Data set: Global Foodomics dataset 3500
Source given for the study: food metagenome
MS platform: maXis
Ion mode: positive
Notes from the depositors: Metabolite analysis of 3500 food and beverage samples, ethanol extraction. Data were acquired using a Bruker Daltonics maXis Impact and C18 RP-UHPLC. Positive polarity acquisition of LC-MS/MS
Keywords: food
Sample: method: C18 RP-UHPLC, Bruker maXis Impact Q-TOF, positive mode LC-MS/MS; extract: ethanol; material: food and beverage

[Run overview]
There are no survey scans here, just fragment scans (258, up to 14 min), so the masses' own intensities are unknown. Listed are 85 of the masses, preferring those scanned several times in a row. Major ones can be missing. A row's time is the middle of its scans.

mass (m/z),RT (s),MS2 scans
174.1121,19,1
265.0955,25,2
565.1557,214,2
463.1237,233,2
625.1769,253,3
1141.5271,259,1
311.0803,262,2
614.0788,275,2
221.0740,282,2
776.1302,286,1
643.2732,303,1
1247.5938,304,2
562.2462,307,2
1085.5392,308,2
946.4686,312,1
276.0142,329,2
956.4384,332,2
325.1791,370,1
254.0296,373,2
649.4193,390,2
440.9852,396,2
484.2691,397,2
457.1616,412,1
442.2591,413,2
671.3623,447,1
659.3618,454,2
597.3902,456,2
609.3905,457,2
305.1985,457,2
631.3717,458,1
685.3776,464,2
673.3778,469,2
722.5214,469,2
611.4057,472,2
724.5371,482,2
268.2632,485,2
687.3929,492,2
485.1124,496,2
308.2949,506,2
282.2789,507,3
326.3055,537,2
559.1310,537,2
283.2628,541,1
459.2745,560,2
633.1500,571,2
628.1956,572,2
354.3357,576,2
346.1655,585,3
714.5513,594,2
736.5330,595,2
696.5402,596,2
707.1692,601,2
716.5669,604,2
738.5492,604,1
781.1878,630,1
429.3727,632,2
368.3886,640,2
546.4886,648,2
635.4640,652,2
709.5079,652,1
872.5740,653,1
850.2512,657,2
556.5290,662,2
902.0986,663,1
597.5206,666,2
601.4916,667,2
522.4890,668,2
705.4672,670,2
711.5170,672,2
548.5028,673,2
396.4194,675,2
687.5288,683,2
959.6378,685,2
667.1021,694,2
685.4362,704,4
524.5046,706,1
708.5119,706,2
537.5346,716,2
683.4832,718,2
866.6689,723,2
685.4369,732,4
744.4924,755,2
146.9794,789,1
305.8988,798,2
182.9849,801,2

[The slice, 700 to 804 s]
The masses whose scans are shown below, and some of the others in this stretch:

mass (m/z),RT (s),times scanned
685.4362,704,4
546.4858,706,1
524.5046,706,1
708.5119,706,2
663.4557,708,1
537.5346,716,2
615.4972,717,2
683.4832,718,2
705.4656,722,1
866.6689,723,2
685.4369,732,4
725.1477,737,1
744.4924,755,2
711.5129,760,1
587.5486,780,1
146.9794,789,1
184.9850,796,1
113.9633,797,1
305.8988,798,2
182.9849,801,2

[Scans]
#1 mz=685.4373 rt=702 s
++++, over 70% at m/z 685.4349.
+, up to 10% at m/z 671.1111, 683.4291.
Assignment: Ion formula C42H63NaO4P+; adduct and structure open. Another ion of the same compound would help confirm this.

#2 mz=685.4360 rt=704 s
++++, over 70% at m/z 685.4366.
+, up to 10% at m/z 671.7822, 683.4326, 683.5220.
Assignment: Ion formula C42H63NaO4P+; adduct and structure open. Another ion of the same compound would help confirm this.

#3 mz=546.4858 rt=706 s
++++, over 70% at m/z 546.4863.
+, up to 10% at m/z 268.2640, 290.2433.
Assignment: C33H65NNaO3+; most likely C33H65NO3 as [M+Na]+. No structure assigned. Class: Fatty Acyls. Another ion of the same compound would help confirm this.

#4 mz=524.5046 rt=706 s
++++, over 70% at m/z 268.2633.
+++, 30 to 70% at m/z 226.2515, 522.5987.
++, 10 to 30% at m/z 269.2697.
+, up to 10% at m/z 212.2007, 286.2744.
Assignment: Comes out with scan 3, and together they fit one molecule, C33H65NO3, as [M+Na]+ there and [M+H]+ here. So this ion is probably C33H66NO3+.

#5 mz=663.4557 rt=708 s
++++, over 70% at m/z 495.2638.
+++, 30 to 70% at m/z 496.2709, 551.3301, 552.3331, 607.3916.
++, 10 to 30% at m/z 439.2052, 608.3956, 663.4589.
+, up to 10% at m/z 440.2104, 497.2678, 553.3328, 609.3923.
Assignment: Neutral losses: C4H8 (butene) to 607.3916. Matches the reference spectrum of Tris(2,4-di-tert-butylphenyl)phosphate. Formula C42H63O4P, ion [M+H]+, structure c1(OP(=O)(Oc2ccc(C(C)(C)C)cc2C(C)(C)C)Oc2ccc(C(C)(C)C)cc2C(C)(C)C)ccc(C(C)(C)C)cc1C(C)(C)C.

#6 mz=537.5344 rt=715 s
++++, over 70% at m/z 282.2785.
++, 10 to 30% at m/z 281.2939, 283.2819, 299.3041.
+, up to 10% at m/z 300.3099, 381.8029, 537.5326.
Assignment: Fragments: 299.3041 C18H39N2O+, 282.2785 C18H36NO+. Tentatively N-[2-(hexadecanoylamino)ethyl]hexadecanamide, CCCCCCCCCCCCCCCC(=O)NCCNC(=O)CCCCCCCCCCCCCCC or a related isomer (C34H68N2O2, [M+H]+).

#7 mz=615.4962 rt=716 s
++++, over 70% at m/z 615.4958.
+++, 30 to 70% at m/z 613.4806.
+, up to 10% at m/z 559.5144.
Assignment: Tentative composition C37H68NaO5+. This scan alone may not settle the call.

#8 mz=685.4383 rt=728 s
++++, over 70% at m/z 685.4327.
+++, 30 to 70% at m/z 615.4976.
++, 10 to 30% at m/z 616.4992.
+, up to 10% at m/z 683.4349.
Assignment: Likely siloxane background ion. This scan alone may not settle the call.

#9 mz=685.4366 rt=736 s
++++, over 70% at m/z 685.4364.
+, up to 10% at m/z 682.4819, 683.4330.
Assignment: Likely siloxane background ion. This scan alone may not settle the call.

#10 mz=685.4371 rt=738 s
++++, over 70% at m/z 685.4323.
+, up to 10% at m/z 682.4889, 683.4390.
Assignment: Likely siloxane background ion. This scan alone may not settle the call.

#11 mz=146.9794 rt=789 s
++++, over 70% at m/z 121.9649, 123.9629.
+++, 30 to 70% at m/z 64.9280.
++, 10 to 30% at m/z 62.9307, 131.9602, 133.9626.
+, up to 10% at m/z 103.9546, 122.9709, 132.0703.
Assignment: Likely inorganic or metal-containing ion.

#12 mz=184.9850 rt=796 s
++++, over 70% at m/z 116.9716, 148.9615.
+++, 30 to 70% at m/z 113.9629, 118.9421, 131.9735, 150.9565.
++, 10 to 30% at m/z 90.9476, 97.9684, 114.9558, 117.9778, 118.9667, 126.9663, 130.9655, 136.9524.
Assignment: Likely inorganic or metal-containing ion.

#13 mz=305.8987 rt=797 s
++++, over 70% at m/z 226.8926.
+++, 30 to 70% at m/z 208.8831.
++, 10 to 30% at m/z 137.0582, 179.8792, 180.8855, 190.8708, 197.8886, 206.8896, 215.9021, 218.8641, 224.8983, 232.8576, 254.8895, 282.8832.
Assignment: Likely inorganic or metal-containing ion.

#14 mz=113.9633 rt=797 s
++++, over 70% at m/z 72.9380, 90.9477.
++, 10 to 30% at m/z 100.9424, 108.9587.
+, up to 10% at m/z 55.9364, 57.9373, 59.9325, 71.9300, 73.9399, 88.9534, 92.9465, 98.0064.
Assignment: Likely inorganic or metal-containing ion.

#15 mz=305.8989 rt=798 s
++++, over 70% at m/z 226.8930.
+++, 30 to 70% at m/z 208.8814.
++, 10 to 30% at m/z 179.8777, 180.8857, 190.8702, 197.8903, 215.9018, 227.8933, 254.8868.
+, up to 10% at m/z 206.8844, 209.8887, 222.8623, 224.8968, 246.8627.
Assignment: Likely inorganic or metal-containing ion.

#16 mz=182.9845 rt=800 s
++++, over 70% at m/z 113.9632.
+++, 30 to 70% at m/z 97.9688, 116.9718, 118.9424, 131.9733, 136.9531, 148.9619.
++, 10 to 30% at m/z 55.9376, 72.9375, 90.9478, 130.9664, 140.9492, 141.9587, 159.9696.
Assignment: Likely inorganic or metal-containing ion.

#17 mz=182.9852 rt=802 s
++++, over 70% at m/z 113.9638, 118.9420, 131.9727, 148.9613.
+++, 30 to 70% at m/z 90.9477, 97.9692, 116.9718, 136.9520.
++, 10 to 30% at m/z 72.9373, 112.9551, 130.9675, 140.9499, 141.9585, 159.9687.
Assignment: Likely inorganic or metal-containing ion.

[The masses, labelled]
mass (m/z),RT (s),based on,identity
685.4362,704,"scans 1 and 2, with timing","probably [M+Na]+ of the molecule that gives 663.4557 (putatively Tris(2,4-di-tert-butylphenyl)phosphate), usually a lab contaminant"
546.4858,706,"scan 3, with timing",probably [M+Na]+ of the molecule that gives 524.5046 (C33H65NO3)
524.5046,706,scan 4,probably C33H65NO3 [M+H]+
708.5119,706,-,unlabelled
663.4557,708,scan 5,"putatively Tris(2,4-di-tert-butylphenyl)phosphate, C42H63O4P [M+H]+, usually a lab contaminant"
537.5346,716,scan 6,"tentatively N-[2-(hexadecanoylamino)ethyl]hexadecanamide or an isomer, C34H68N2O2 [M+H]+, usually a lab contaminant"
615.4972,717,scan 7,tentatively C37H68NaO5+
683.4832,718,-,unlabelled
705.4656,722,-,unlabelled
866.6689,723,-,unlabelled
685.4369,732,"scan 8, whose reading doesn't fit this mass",unlabelled
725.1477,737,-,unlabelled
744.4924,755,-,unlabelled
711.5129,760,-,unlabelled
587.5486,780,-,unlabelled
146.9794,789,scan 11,probably an inorganic or metal-containing ion
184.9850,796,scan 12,probably an inorganic or metal-containing ion
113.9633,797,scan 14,probably an inorganic or metal-containing ion
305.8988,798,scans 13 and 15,probably an inorganic or metal-containing ion
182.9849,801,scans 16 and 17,probably an inorganic or metal-containing ion

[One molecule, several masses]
- At 706 s, 2 masses probably come from one molecule, C33H65NO3: 524.5046 [M+H]+ and 546.4858 [M+Na]+.
- At 708 s, 2 masses probably come from one molecule, putatively Tris(2,4-di-tert-butylphenyl)phosphate (C42H63O4P), usually a lab contaminant: 663.4557 [M+H]+ and 685.4362 [M+Na]+.